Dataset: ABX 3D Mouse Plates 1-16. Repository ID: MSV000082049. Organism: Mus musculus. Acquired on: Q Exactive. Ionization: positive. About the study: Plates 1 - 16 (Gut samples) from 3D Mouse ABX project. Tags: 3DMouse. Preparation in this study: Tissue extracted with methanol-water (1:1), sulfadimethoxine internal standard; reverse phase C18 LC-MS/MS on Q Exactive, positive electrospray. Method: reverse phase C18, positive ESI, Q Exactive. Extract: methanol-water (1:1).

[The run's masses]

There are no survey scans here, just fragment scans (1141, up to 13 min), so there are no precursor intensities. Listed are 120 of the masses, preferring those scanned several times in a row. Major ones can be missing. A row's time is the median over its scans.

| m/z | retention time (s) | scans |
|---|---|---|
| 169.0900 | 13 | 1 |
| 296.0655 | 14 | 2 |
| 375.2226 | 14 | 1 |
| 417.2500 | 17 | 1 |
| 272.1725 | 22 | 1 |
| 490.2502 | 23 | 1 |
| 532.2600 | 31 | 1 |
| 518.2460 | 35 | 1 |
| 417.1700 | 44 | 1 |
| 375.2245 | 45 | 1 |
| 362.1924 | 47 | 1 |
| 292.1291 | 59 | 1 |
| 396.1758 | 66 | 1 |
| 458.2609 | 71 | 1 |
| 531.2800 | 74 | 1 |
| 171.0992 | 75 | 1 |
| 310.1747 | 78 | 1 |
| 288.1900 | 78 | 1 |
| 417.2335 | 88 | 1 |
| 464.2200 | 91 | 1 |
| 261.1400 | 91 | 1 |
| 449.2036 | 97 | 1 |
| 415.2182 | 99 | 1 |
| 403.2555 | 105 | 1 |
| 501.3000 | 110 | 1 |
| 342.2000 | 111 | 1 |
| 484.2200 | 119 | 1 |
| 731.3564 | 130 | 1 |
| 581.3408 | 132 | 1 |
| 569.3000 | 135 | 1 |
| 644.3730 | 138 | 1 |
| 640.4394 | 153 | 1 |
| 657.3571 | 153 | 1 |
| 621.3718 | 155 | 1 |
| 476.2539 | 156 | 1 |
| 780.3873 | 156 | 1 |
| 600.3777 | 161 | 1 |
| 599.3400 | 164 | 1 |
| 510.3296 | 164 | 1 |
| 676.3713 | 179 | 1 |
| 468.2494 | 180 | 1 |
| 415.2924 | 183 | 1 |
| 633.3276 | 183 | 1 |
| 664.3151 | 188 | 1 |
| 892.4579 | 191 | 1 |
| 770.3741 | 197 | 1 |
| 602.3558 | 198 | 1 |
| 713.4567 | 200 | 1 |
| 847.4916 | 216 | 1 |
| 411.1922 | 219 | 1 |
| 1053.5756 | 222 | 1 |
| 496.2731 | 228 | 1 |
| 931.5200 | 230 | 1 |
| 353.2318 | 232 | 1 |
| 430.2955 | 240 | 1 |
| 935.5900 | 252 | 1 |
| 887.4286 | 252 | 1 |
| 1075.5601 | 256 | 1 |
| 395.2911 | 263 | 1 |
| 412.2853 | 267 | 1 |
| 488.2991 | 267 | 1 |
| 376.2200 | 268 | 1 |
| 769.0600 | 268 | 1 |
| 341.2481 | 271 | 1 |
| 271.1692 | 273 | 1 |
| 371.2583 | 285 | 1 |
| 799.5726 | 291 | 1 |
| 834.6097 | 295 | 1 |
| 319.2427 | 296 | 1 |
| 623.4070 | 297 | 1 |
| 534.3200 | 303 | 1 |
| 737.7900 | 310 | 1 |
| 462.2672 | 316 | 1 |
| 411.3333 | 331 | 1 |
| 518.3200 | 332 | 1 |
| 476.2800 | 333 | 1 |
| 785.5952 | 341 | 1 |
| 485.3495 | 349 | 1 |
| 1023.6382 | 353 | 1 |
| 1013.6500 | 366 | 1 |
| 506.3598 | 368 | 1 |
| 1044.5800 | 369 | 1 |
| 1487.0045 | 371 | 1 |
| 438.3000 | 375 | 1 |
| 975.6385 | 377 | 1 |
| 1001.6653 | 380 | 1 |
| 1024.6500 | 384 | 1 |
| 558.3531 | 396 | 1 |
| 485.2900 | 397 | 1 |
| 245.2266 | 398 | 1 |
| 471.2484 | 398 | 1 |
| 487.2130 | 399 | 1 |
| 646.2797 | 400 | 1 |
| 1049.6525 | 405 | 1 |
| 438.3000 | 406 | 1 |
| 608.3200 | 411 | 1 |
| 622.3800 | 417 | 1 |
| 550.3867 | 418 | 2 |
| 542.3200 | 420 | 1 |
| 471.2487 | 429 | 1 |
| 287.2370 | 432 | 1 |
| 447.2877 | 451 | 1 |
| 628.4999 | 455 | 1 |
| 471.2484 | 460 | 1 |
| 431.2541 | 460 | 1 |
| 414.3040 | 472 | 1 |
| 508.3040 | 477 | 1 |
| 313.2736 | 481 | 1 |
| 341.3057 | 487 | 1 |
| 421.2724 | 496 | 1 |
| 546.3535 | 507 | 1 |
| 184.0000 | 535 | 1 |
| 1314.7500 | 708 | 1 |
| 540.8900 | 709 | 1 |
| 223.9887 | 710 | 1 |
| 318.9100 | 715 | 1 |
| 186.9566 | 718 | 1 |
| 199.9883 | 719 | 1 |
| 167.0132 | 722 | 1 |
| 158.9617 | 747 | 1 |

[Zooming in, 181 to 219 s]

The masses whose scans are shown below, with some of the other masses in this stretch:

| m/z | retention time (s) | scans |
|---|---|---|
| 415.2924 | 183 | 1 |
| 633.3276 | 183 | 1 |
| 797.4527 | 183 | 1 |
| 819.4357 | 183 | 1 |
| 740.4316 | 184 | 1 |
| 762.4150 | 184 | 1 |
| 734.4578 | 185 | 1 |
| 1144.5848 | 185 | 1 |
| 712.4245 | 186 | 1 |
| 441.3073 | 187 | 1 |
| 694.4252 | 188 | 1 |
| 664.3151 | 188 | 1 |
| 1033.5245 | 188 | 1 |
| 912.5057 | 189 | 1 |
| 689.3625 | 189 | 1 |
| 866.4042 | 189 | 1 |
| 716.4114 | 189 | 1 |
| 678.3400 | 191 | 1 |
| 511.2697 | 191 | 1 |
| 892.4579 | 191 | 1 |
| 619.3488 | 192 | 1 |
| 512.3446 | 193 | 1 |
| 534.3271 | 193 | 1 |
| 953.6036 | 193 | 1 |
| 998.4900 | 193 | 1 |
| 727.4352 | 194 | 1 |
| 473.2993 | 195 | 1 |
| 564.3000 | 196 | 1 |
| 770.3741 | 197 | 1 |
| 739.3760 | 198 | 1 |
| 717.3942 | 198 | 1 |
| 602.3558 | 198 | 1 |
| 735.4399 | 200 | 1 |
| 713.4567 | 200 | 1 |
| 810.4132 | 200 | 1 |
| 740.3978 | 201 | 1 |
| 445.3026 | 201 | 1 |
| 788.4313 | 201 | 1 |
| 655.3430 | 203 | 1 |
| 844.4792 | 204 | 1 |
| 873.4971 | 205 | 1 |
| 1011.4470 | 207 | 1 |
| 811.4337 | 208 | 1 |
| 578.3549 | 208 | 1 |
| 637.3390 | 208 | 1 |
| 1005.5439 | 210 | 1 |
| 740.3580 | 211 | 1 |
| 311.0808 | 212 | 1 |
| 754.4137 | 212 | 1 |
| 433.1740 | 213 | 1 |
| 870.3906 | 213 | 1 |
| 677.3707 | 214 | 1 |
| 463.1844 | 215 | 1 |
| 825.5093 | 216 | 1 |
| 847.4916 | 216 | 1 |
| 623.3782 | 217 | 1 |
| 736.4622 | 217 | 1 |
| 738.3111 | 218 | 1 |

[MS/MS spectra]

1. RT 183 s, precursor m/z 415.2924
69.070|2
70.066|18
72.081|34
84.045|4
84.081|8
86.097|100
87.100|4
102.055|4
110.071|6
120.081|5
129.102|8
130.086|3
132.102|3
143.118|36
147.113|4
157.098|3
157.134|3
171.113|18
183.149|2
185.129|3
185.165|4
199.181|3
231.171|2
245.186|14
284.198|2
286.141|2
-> [M+H]+ of C20H38N4O5; a weak lead is CC(C)CC(NC(=O)C(CC(C)C)NC(=O)C(NC(=O)C(C)N)C(C)C)C(=O)O or something close to it. (p = 0.51). Likely class: Polypeptides.
Peak assignments:
- m/z 70.066 C4H8N+
- m/z 72.081 C4H10N+
- m/z 84.081 C5H10N+
- m/z 86.097 C5H12N+
- m/z 110.071 C5H8N3+
- m/z 120.081 C8H10N+
- m/z 143.118 C7H15N2O+
- m/z 171.113 C8H15N2O2+
- m/z 185.165 C10H21N2O+
- m/z 245.186 C12H25N2O3+

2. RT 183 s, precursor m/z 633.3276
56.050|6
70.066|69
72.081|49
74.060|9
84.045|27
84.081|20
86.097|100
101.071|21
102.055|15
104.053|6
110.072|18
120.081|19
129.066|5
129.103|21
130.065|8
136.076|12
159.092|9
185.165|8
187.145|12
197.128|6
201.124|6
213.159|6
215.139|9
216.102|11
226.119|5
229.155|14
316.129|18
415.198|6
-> Ion C30H45N6O9+, likely [M+H]+ of C30H44N6O9; structure open. A better scan would help confirm this. (p = 0.72).
Peak assignments:
- m/z 56.050 C3H6N+
- m/z 70.066 C4H8N+
- m/z 72.081 C4H10N+
- m/z 74.060 C3H8NO+
- m/z 84.045 C4H6NO+
- m/z 84.081 C5H10N+
- m/z 86.097 C5H12N+
- m/z 101.071 C4H9N2O+
- m/z 102.055 C4H8NO2+
- m/z 110.072 C5H8N3+
- m/z 120.081 C8H10N+
- m/z 129.066 C5H9N2O2+
- m/z 130.065 C9H8N+
- m/z 136.076 C8H10NO+
- m/z 159.092 C10H11N2+
- m/z 185.165 C10H21N2O+
- m/z 187.145 C9H19N2O2+
- m/z 197.128 C10H17N2O2+
- m/z 201.124 C9H17N2O3+
- m/z 215.139 C10H19N2O3+
- m/z 216.102 C13H14NO2+
- m/z 226.119 C10H16N3O3+
- m/z 229.155 C11H21N2O3+
- m/z 316.129 C16H18N3O4+

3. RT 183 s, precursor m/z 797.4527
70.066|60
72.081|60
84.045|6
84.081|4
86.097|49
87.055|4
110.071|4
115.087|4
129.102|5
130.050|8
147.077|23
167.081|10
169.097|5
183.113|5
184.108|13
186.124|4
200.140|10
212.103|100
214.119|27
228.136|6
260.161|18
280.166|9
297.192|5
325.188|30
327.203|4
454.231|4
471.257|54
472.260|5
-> Ion C35H61N10O11+, likely [M+H]+ of C35H60N10O11; structure open. (p = 0.77).
Peak assignments:
- m/z 70.066 C4H8N+
- m/z 72.081 C4H10N+
- m/z 84.045 C4H6NO+
- m/z 84.081 C5H10N+
- m/z 86.097 C5H12N+
- m/z 87.055 C3H7N2O+
- m/z 110.071 C5H8N3+
- m/z 115.087 C5H11N2O+
- m/z 130.050 C5H8NO3+
- m/z 147.077 C5H11N2O3+
- m/z 167.081 C8H11N2O2+
- m/z 169.097 C8H13N2O2+
- m/z 183.113 C9H15N2O2+
- m/z 184.108 C8H14N3O2+
- m/z 186.124 C8H16N3O2+
- m/z 200.140 C9H18N3O2+
- m/z 212.103 C9H14N3O3+
- m/z 214.119 C9H16N3O3+
- m/z 260.161 C11H22N3O4+
- m/z 280.166 C14H22N3O3+

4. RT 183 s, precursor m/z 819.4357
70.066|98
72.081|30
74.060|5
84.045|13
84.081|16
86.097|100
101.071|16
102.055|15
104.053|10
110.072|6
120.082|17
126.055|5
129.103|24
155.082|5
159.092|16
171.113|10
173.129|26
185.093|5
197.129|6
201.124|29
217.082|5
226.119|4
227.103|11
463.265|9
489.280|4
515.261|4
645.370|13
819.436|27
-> Appears at about the same time as scan 3, and together they fit one molecule, C35H60N10O11, as [M+H]+ there and [M+Na]+ here. The ion is then C35H60N10NaO11+.
Peak assignments:
- m/z 70.066 C4H8N+
- m/z 72.081 C4H10N+
- m/z 74.060 C3H8NO+
- m/z 84.045 C4H6NO+
- m/z 84.081 C5H10N+
- m/z 86.097 C5H12N+
- m/z 101.071 C4H9N2O+
- m/z 102.055 C4H8NO2+
- m/z 110.072 C5H8N3+
- m/z 120.082 C8H10N+
- m/z 126.055 C6H8NO2+
- m/z 155.082 C7H11N2O2+
- m/z 159.092 C10H11N2+
- m/z 171.113 C8H15N2O2+
- m/z 173.129 C8H17N2O2+
- m/z 185.093 C8H13N2O3+
- m/z 197.129 C10H17N2O2+
- m/z 201.124 C9H17N2O3+
- m/z 226.119 C10H16N3O3+
- m/z 227.103 C10H15N2O4+
- m/z 819.436 precursor

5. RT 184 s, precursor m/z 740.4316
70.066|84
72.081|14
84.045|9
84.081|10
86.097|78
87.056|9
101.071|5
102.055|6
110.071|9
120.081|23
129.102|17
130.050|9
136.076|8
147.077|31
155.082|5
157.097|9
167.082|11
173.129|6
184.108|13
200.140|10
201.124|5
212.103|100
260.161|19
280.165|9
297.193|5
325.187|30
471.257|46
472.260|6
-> Fragments with one fitting formula: 167.082 C8H11N2O2+, 157.097 C7H13N2O2+, 147.077 C5H11N2O3+, 136.076 C8H10NO+, 130.050 C5H8NO3+, 120.081 C8H10N+, 110.071 C5H8N3+, 102.055 C4H8NO2+, 101.071 C4H9N2O+, 87.056 C3H7N2O+, 86.097 C5H12N+, 84.081 C5H10N+, 84.045 C4H6NO+, 72.081 C4H10N+, 70.066 C4H8N+. Commonly read as 120.081 (phenylalanine immonium), 86.097 (leucine or isoleucine immonium), 70.066 (proline immonium), though other structures fit.

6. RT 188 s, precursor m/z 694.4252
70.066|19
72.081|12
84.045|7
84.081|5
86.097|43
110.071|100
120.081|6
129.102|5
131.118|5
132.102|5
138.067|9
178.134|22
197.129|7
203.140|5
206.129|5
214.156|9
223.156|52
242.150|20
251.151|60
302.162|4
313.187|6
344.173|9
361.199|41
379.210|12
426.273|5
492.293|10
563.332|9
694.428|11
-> Ion C32H56N9O8+, likely [M+H]+ of C32H55N9O8; structure open. (p = 0.91).
Peak assignments:
- m/z 70.066 C4H8N+
- m/z 72.081 C4H10N+
- m/z 84.045 C4H6NO+
- m/z 84.081 C5H10N+
- m/z 86.097 C5H12N+
- m/z 110.071 C5H8N3+
- m/z 120.081 C8H10N+
- m/z 131.118 C6H15N2O+
- m/z 132.102 C6H14NO2+
- m/z 138.067 C6H8N3O+
- m/z 178.134 C10H16N3+
- m/z 197.129 C10H17N2O2+
- m/z 203.140 C9H19N2O3+
- m/z 206.129 C11H16N3O+
- m/z 214.156 C10H20N3O2+
- m/z 223.156 C11H19N4O+
- m/z 242.150 C11H20N3O3+
- m/z 251.151 C12H19N4O2+
- m/z 302.162 C15H20N5O2+
- m/z 492.293 C23H38N7O5+
- m/z 694.428 precursor

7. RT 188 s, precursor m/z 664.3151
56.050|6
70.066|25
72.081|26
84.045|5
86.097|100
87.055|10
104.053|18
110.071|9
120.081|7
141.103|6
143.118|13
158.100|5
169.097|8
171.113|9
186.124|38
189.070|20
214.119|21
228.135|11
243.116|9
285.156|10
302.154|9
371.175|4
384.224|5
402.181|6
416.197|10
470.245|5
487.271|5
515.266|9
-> Ion C27H50N7O8S2+, likely [M+H]+ of C27H49N7O8S2; structure open. (p = 0.90).
Peak assignments:
- m/z 56.050 C3H6N+
- m/z 70.066 C4H8N+
- m/z 72.081 C4H10N+
- m/z 84.045 C4H6NO+
- m/z 86.097 C5H12N+
- m/z 87.055 C3H7N2O+
- m/z 104.053 C4H10NS+
- m/z 110.071 C5H8N3+
- m/z 120.081 C8H10N+
- m/z 141.103 C7H13N2O+
- m/z 143.118 C7H15N2O+
- m/z 158.100 C8H16NS+
- m/z 169.097 C8H13N2O2+
- m/z 171.113 C8H15N2O2+
- m/z 186.124 C8H16N3O2+
- m/z 214.119 C9H16N3O3+
- m/z 228.135 C10H18N3O3+
- m/z 402.181 C16H28N5O5S+
- m/z 416.197 C17H30N5O5S+
- m/z 470.245 C21H36N5O5S+
- m/z 487.271 C21H39N6O5S+
- m/z 515.266 C22H39N6O6S+
Candidates for C27H49N7O8S2 [M+H]+, with the chance of each:
- CCC(C)C(NC(=O)CNC(=O)C(N)CCSC)C(=O)NC(CC(N)=O)C(=O)NC(C(=O)NC(CCSC)C(=O)O)C(C)C (in silico): 12%
- not listed: 88%

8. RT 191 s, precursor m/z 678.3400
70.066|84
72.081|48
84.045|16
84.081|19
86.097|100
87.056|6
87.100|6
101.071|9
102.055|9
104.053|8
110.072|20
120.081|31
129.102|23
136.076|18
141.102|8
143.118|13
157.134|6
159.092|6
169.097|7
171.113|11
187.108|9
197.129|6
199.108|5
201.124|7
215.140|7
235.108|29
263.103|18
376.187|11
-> Fragments with one fitting formula: 171.113 C8H15N2O2+, 169.097 C8H13N2O2+, 159.092 C10H11N2+, 157.134 C8H17N2O+, 143.118 C7H15N2O+, 141.102 C7H13N2O+, 136.076 C8H10NO+, 120.081 C8H10N+, 110.072 C5H8N3+, 102.055 C4H8NO2+, 101.071 C4H9N2O+, 87.056 C3H7N2O+, 86.097 C5H12N+, 84.081 C5H10N+, 84.045 C4H6NO+, 72.081 C4H10N+, 70.066 C4H8N+. Commonly read as 136.076 (tyrosine immonium), 120.081 (phenylalanine immonium), 110.072 (histidine immonium), though other structures fit.

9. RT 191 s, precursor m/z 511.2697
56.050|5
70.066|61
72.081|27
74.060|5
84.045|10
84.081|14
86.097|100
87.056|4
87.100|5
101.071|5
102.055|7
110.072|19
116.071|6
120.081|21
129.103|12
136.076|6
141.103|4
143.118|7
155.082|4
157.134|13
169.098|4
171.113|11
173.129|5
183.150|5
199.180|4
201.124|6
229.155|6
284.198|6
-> Ion formula probably C23H39N6O5S+. This ion alone may not settle the call. (p = 0.75).
Peak assignments:
- m/z 56.050 C3H6N+
- m/z 70.066 C4H8N+
- m/z 72.081 C4H10N+
- m/z 74.060 C3H8NO+
- m/z 84.045 C4H6NO+
- m/z 84.081 C5H10N+
- m/z 86.097 C5H12N+
- m/z 101.071 C4H9N2O+
- m/z 102.055 C4H8NO2+
- m/z 110.072 C5H8N3+
- m/z 116.071 C5H10NO2+
- m/z 120.081 C8H10N+
- m/z 136.076 C8H10NO+
- m/z 141.103 C7H13N2O+
- m/z 143.118 C7H15N2O+
- m/z 157.134 C8H17N2O+
- m/z 171.113 C8H15N2O2+
- m/z 173.129 C8H17N2O2+
- m/z 183.150 C10H19N2O+
- m/z 199.180 C11H23N2O+
- m/z 201.124 C9H17N2O3+
- m/z 229.155 C11H21N2O3+
- m/z 284.198 C14H26N3O3+

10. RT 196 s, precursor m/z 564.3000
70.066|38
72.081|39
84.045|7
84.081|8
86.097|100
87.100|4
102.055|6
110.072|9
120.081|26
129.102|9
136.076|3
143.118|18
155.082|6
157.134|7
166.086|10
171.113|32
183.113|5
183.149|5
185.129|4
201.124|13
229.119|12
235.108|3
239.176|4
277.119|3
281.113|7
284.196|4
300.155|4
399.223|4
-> Ion C27H42N5O8+, likely [M+H]+ of C27H41N5O8; structure open. (p = 0.96).
Peak assignments:
- m/z 70.066 C4H8N+
- m/z 72.081 C4H10N+
- m/z 84.045 C4H6NO+
- m/z 84.081 C5H10N+
- m/z 86.097 C5H12N+
- m/z 102.055 C4H8NO2+
- m/z 110.072 C5H8N3+
- m/z 120.081 C8H10N+
- m/z 143.118 C7H15N2O+
- m/z 155.082 C7H11N2O2+
- m/z 157.134 C8H17N2O+
- m/z 166.086 C9H12NO2+
- m/z 171.113 C8H15N2O2+
- m/z 183.113 C9H15N2O2+
- m/z 183.149 C10H19N2O+
- m/z 201.124 C9H17N2O3+
- m/z 229.119 C10H17N2O4+
- m/z 281.113 C13H17N2O5+
- m/z 284.196 C14H26N3O3+
- m/z 399.223 C18H31N4O6+

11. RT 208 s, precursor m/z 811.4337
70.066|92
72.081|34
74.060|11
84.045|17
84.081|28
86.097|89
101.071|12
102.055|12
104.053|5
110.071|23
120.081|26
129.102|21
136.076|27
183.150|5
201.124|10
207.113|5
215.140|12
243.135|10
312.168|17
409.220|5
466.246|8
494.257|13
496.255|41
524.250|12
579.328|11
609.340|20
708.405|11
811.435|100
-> Ion C38H60N8NaO10+, likely [M+Na]+ of C38H60N8O10; structure open. This ion alone may not settle the call. (p = 0.90).
Peak assignments:
- m/z 70.066 C4H8N+
- m/z 72.081 C4H10N+
- m/z 74.060 C3H8NO+
- m/z 84.045 C4H6NO+
- m/z 84.081 C5H10N+
- m/z 86.097 C5H12N+
- m/z 101.071 C4H9N2O+
- m/z 102.055 C4H8NO2+
- m/z 110.071 C5H8N3+
- m/z 120.081 C8H10N+
- m/z 136.076 C8H10NO+
- m/z 183.150 C10H19N2O+
- m/z 201.124 C9H17N2O3+
- m/z 207.113 C11H15N2O2+
- m/z 215.140 C10H19N2O3+
- m/z 708.405 C35H55N7NaO7+
- m/z 811.435 precursor

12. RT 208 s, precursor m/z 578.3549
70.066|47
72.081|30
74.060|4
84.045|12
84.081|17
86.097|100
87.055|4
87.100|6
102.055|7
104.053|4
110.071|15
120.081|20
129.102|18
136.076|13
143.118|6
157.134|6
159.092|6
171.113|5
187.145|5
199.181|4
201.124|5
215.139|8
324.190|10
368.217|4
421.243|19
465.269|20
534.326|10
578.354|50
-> Ion C27H49N5NaO7+, likely [M+Na]+ of C27H49N5O7; structure open. This ion alone may not settle the call. (p = 0.81).
Peak assignments:
- m/z 70.066 C4H8N+
- m/z 72.081 C4H10N+
- m/z 74.060 C3H8NO+
- m/z 84.045 C4H6NO+
- m/z 84.081 C5H10N+
- m/z 86.097 C5H12N+
- m/z 87.055 C3H7N2O+
- m/z 102.055 C4H8NO2+
- m/z 110.071 C5H8N3+
- m/z 120.081 C8H10N+
- m/z 136.076 C8H10NO+
- m/z 143.118 C7H15N2O+
- m/z 157.134 C8H17N2O+
- m/z 159.092 C10H11N2+
- m/z 171.113 C8H15N2O2+
- m/z 187.145 C9H19N2O2+
- m/z 199.181 C11H23N2O+
- m/z 201.124 C9H17N2O3+
- m/z 215.139 C10H19N2O3+
- m/z 324.190 C14H27N3NaO4+
- m/z 421.243 C19H34N4NaO5+
- m/z 465.269 C21H38N4NaO6+
- m/z 534.326 C25H45N5NaO6+ (loss of C2H4O)
- m/z 578.354 precursor

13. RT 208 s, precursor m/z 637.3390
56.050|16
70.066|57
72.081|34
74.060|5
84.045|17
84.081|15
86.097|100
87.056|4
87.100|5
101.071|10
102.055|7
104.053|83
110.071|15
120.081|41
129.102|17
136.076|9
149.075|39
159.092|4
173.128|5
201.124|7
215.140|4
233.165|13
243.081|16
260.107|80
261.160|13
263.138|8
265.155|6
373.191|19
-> Fragments with one fitting formula: 136.076 C8H10NO+, 120.081 C8H10N+, 110.071 C5H8N3+, 102.055 C4H8NO2+, 101.071 C4H9N2O+, 86.097 C5H12N+, 84.081 C5H10N+, 84.045 C4H6NO+, 72.081 C4H10N+, 70.066 C4H8N+, 56.050 C3H6N+. Commonly read as 120.081 (phenylalanine immonium), 110.071 (histidine immonium), 86.097 (leucine or isoleucine immonium), though other structures fit.

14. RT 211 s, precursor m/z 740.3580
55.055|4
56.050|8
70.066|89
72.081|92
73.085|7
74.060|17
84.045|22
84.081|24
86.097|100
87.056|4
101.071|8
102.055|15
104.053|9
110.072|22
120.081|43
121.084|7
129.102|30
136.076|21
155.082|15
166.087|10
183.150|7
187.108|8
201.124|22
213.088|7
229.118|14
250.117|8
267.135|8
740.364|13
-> Ion formula probably C36H50N7O10+. A better scan would help confirm this. (p = 0.64).
Peak assignments:
- m/z 55.055 C4H7+
- m/z 56.050 C3H6N+
- m/z 70.066 C4H8N+
- m/z 72.081 C4H10N+
- m/z 74.060 C3H8NO+
- m/z 84.045 C4H6NO+
- m/z 84.081 C5H10N+
- m/z 86.097 C5H12N+
- m/z 87.056 C3H7N2O+
- m/z 101.071 C4H9N2O+
- m/z 102.055 C4H8NO2+
- m/z 110.072 C5H8N3+
- m/z 120.081 C8H10N+
- m/z 136.076 C8H10NO+
- m/z 155.082 C7H11N2O2+
- m/z 166.087 C9H12NO2+
- m/z 183.150 C10H19N2O+
- m/z 187.108 C8H15N2O3+
- m/z 201.124 C9H17N2O3+
- m/z 229.118 C10H17N2O4+
- m/z 740.364 precursor

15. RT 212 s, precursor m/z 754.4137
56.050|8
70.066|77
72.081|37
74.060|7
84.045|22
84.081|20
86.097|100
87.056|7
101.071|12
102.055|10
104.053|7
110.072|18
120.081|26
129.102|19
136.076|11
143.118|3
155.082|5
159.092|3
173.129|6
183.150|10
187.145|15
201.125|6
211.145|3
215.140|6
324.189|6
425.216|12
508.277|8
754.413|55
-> Ion C36H57N7NaO9+, likely [M+Na]+ of C36H57N7O9; structure open. This ion alone may not settle the call. (p = 0.76).
Peak assignments:
- m/z 56.050 C3H6N+
- m/z 70.066 C4H8N+
- m/z 72.081 C4H10N+
- m/z 74.060 C3H8NO+
- m/z 84.045 C4H6NO+
- m/z 84.081 C5H10N+
- m/z 86.097 C5H12N+
- m/z 87.056 C3H7N2O+
- m/z 101.071 C4H9N2O+
- m/z 102.055 C4H8NO2+
- m/z 110.072 C5H8N3+
- m/z 120.081 C8H10N+
- m/z 136.076 C8H10NO+
- m/z 155.082 C7H11N2O2+
- m/z 173.129 C8H17N2O2+
- m/z 183.150 C10H19N2O+
- m/z 187.145 C9H19N2O2+
- m/z 215.140 C10H19N2O3+
- m/z 754.413 precursor

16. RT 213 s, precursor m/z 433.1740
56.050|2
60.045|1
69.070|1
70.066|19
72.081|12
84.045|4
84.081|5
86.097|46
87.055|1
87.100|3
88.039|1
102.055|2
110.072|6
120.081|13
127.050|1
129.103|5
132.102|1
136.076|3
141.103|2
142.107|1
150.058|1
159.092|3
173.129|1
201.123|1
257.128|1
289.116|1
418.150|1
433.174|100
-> Ion formula probably C23H26N2NaO5+. (p = 0.70).
Peak assignments:
- m/z 70.066 C4H8N+
- m/z 72.081 C4H10N+
- m/z 84.045 C4H6NO+
- m/z 84.081 C5H10N+
- m/z 86.097 C5H12N+
- m/z 120.081 C8H10N+
- m/z 136.076 C8H10NO+
- m/z 159.092 C10H11N2+
- m/z 433.174 precursor

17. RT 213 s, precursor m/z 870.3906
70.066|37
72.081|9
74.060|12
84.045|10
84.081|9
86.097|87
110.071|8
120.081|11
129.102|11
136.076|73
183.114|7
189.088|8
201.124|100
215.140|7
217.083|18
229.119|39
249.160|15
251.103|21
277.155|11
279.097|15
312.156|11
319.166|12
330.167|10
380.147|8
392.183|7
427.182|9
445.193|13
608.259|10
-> Ion formula probably C38H60N7O14S+. (p = 0.65).
Peak assignments:
- m/z 70.066 C4H8N+
- m/z 72.081 C4H10N+
- m/z 74.060 C3H8NO+
- m/z 84.045 C4H6NO+
- m/z 84.081 C5H10N+
- m/z 86.097 C5H12N+
- m/z 110.071 C5H8N3+
- m/z 120.081 C8H10N+
- m/z 136.076 C8H10NO+
- m/z 183.114 C9H15N2O2+
- m/z 189.088 C7H13N2O4+
- m/z 201.124 C9H17N2O3+
- m/z 215.140 C10H19N2O3+
- m/z 249.160 C14H21N2O2+
- m/z 251.103 C12H15N2O4+
- m/z 277.155 C15H21N2O3+
- m/z 279.097 C13H15N2O5+

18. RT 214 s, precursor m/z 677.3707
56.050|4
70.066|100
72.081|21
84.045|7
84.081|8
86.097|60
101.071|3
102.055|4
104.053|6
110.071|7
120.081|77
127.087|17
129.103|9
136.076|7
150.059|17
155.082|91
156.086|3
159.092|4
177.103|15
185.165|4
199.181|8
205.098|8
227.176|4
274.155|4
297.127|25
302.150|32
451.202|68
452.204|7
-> Ion formula probably C33H53N6O7S+. (p = 0.62).
Peak assignments:
- m/z 56.050 C3H6N+
- m/z 70.066 C4H8N+
- m/z 72.081 C4H10N+
- m/z 84.045 C4H6NO+
- m/z 84.081 C5H10N+
- m/z 86.097 C5H12N+
- m/z 102.055 C4H8NO2+
- m/z 104.053 C4H10NS+
- m/z 110.071 C5H8N3+
- m/z 120.081 C8H10N+
- m/z 127.087 C6H11N2O+
- m/z 136.076 C8H10NO+
- m/z 150.059 C5H12NO2S+
- m/z 155.082 C7H11N2O2+
- m/z 177.103 C10H13N2O+
- m/z 199.181 C11H23N2O+
- m/z 205.098 C11H13N2O2+
- m/z 274.155 C15H20N3O2+
- m/z 451.202 C21H31N4O5S+

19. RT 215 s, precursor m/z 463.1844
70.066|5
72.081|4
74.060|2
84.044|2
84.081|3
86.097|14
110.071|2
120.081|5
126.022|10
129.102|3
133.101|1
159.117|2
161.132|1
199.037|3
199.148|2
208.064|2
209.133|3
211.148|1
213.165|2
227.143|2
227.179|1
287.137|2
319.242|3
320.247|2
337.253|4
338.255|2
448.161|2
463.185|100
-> Tentatively Diferuloyl putrescine, COc1cc(C=CC(=O)NCCCCNC(=O)C=Cc2ccc(O)c(OC)c2)ccc1O (C24H28N2O6, [M+Na]+). (p = 0.64).
Peak assignments:
- m/z 70.066 C4H8N+
- m/z 72.081 C4H10N+
- m/z 74.060 C3H8NO+
- m/z 84.044 C4H6NO+
- m/z 84.081 C5H10N+
- m/z 86.097 C5H12N+
- m/z 120.081 C8H10N+
- m/z 133.101 C10H13+
- m/z 159.117 C12H15+
- m/z 161.132 C12H17+
- m/z 199.037 C10H8NaO3+
- m/z 199.148 C15H19+
- m/z 208.064 C13H8N2O+•
- m/z 209.133 C16H17+
- m/z 211.148 C16H19+
- m/z 213.165 C16H21+
- m/z 227.143 C16H19O+
- m/z 227.179 C17H23+
- m/z 287.137 C14H20N2NaO3+
- m/z 448.161 C23H25N2NaO6+•
- m/z 463.185 precursor
Candidates for C24H28N2O6 [M+Na]+, with the chance of each:
- Diferuloyl putrescine, COc1cc(C=CC(=O)NCCCCNC(=O)C=Cc2ccc(O)c(OC)c2)ccc1O: 64%
- COc1ccc(C=CC(=O)NCCCCNC(=O)C=Cc2ccc(OC)c(O)c2)cc1O: 5%
- not listed: 31%

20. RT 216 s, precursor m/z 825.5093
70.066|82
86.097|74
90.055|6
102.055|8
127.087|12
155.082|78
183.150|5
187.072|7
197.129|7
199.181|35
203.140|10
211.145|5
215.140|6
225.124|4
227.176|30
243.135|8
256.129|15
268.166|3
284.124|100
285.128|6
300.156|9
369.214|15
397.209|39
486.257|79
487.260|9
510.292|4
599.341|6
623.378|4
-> Ion formula probably C39H69N8O11+. (p = 0.77).
Peak assignments:
- m/z 70.066 C4H8N+
- m/z 86.097 C5H12N+
- m/z 90.055 C3H8NO2+
- m/z 102.055 C4H8NO2+
- m/z 127.087 C6H11N2O+
- m/z 155.082 C7H11N2O2+
- m/z 183.150 C10H19N2O+
- m/z 187.072 C7H11N2O4+
- m/z 197.129 C10H17N2O2+
- m/z 199.181 C11H23N2O+
- m/z 203.140 C9H19N2O3+
- m/z 211.145 C11H19N2O2+
- m/z 215.140 C10H19N2O3+
- m/z 225.124 C11H17N2O3+
- m/z 227.176 C12H23N2O2+
- m/z 256.129 C11H18N3O4+
- m/z 284.124 C12H18N3O5+
- m/z 300.156 C13H22N3O5+
- m/z 486.257 C21H36N5O8+

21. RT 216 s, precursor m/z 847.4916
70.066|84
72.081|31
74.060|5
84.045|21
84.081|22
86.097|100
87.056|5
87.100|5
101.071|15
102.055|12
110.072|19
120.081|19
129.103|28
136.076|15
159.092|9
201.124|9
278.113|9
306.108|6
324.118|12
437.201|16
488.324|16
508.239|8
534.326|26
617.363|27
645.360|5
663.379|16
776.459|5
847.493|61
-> Ion formula probably C39H68N8NaO11+. This ion alone may not settle the call. (p = 0.75).
Peak assignments:
- m/z 70.066 C4H8N+
- m/z 72.081 C4H10N+
- m/z 74.060 C3H8NO+
- m/z 84.045 C4H6NO+
- m/z 84.081 C5H10N+
- m/z 86.097 C5H12N+
- m/z 87.056 C3H7N2O+
- m/z 101.071 C4H9N2O+
- m/z 102.055 C4H8NO2+
- m/z 110.072 C5H8N3+
- m/z 120.081 C8H10N+
- m/z 136.076 C8H10NO+
- m/z 159.092 C10H11N2+
- m/z 201.124 C9H17N2O3+
- m/z 776.459 C38H62N7O10+
- m/z 847.493 precursor

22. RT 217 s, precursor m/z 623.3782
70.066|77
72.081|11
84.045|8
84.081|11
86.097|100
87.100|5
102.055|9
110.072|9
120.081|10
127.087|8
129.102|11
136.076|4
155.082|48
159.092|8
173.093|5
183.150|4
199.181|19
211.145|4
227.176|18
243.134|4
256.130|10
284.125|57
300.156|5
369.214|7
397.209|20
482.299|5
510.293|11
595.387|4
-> Ion formula probably C30H51N6O8+. The call may need more than this one scan. (p = 0.68).
Peak assignments:
- m/z 70.066 C4H8N+
- m/z 72.081 C4H10N+
- m/z 84.045 C4H6NO+
- m/z 84.081 C5H10N+
- m/z 86.097 C5H12N+
- m/z 102.055 C4H8NO2+
- m/z 110.072 C5H8N3+
- m/z 120.081 C8H10N+
- m/z 127.087 C6H11N2O+
- m/z 136.076 C8H10NO+
- m/z 155.082 C7H11N2O2+
- m/z 159.092 C10H11N2+
- m/z 173.093 C7H13N2O3+
- m/z 183.150 C10H19N2O+
- m/z 199.181 C11H23N2O+
- m/z 227.176 C12H23N2O2+
- m/z 243.134 C11H19N2O4+
- m/z 256.130 C11H18N3O4+
- m/z 284.125 C12H18N3O5+
- m/z 300.156 C13H22N3O5+
- m/z 369.214 C17H29N4O5+
- m/z 397.209 C18H29N4O6+
- m/z 510.293 C24H40N5O7+
Candidates for C30H50N6O8 [M+H]+, with the chance of each:
- CCC(C)C(NC(=O)C1CCCN1)C(=O)N1CCCC1C(=O)N1CCCC1C(=O)NC(C(=O)NC(C(=O)O)C(C)C)C(C)O (in silico): 10%
- not listed: 90%

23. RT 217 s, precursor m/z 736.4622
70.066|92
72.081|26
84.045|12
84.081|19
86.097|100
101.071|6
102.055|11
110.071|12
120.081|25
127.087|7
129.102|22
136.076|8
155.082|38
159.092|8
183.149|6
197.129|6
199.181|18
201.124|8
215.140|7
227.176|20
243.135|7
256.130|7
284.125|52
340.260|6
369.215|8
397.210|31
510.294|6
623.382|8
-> Ion formula probably C36H62N7O9+. This ion alone may not settle the call. (p = 0.56).
Peak assignments:
- m/z 70.066 C4H8N+
- m/z 72.081 C4H10N+
- m/z 84.045 C4H6NO+
- m/z 84.081 C5H10N+
- m/z 86.097 C5H12N+
- m/z 101.071 C4H9N2O+
- m/z 102.055 C4H8NO2+
- m/z 110.071 C5H8N3+
- m/z 120.081 C8H10N+
- m/z 127.087 C6H11N2O+
- m/z 136.076 C8H10NO+
- m/z 155.082 C7H11N2O2+
- m/z 159.092 C10H11N2+
- m/z 183.149 C10H19N2O+
- m/z 197.129 C10H17N2O2+
- m/z 199.181 C11H23N2O+
- m/z 201.124 C9H17N2O3+
- m/z 215.140 C10H19N2O3+
- m/z 227.176 C12H23N2O2+
- m/z 256.130 C11H18N3O4+
- m/z 340.260 C18H34N3O3+
- m/z 369.215 C17H29N4O5+
- m/z 397.210 C18H29N4O6+
- m/z 510.294 C24H40N5O7+
- m/z 623.382 C35H51N4O6+

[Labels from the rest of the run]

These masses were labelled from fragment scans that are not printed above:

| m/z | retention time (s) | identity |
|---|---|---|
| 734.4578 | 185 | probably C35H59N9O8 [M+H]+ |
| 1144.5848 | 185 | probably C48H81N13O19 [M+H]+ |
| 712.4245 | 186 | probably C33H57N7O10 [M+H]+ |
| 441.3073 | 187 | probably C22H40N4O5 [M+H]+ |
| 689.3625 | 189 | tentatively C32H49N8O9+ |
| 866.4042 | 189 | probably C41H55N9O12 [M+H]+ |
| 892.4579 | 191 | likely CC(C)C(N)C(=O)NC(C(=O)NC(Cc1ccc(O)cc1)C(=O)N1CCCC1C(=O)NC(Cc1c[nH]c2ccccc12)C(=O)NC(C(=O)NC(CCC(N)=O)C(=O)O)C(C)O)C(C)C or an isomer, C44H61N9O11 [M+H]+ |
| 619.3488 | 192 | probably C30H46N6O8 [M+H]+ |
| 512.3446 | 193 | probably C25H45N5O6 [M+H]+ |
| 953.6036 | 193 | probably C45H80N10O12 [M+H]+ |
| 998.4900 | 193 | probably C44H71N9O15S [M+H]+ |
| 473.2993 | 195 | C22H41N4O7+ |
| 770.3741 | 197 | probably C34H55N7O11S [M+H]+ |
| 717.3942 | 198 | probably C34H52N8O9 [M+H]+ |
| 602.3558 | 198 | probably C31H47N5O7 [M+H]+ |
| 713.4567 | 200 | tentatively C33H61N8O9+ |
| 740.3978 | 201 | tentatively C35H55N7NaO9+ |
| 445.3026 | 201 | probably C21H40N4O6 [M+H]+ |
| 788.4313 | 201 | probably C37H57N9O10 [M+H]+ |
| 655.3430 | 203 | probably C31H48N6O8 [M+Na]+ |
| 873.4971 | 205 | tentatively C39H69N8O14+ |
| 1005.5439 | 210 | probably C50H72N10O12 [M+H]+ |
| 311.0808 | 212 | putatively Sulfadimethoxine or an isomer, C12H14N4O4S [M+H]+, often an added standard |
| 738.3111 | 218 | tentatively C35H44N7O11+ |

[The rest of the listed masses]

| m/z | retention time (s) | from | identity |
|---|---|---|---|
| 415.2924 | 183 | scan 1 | tentatively CC(C)CC(NC(=O)C(CC(C)C)NC(=O)C(NC(=O)C(C)N)C(C)C)C(=O)O or an isomer, C20H38N4O5 [M+H]+ |
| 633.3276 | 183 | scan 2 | probably C30H44N6O9 [M+H]+ |
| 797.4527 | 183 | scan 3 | probably C35H60N10O11 [M+H]+ |
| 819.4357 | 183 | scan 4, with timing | probably [M+Na]+ of the molecule that gives 797.4527 (C35H60N10O11) |
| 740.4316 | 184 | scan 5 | not assigned |
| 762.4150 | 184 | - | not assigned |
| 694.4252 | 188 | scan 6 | probably C32H55N9O8 [M+H]+ |
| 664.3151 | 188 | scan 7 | probably C27H49N7O8S2 [M+H]+ |
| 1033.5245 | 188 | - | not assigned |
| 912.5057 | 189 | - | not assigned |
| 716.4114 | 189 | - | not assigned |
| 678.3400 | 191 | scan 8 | not assigned |
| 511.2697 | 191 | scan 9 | tentatively C23H39N6O5S+ |
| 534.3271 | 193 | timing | probably [M+Na]+ of the molecule that gives 512.3446 (C25H45N5O6) |
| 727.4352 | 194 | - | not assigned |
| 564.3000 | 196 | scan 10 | probably C27H41N5O8 [M+H]+ |
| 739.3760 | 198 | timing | probably [M+Na]+ of the molecule that gives 717.3942 (C34H52N8O9) |
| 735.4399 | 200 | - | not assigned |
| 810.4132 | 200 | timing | probably [M+Na]+ of the molecule that gives 788.4313 (C37H57N9O10) |
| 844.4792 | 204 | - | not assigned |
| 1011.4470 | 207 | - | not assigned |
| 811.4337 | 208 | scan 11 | probably C38H60N8O10 [M+Na]+ |
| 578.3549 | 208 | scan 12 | probably C27H49N5O7 [M+Na]+ |
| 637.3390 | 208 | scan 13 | not assigned |
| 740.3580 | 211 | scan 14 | tentatively C36H50N7O10+ |
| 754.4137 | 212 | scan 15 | probably C36H57N7O9 [M+Na]+ |
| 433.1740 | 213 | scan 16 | tentatively C23H26N2NaO5+ |
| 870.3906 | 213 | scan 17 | tentatively C38H60N7O14S+ |
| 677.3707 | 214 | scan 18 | tentatively C33H53N6O7S+ |
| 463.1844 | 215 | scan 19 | tentatively Diferuloyl putrescine, C24H28N2O6 [M+Na]+ |
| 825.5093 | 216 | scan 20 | tentatively C39H69N8O11+ |
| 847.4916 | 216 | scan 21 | tentatively C39H68N8NaO11+ |
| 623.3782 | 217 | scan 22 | tentatively C30H51N6O8+ |
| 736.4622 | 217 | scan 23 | tentatively C36H62N7O9+ |

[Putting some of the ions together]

- At 183 s, 2 masses probably come from one molecule, C35H60N10O11: 797.4527 [M+H]+ and 819.4357 [M+Na]+.
- At 193 s, 2 masses probably come from one molecule, C25H45N5O6: 512.3446 [M+H]+ and 534.3271 [M+Na]+.
- At 198 s, 2 masses probably come from one molecule, C34H52N8O9: 717.3942 [M+H]+ and 739.3760 [M+Na]+.
- At 201 s, 2 masses probably come from one molecule, C37H57N9O10: 788.4313 [M+H]+ and 810.4132 [M+Na]+.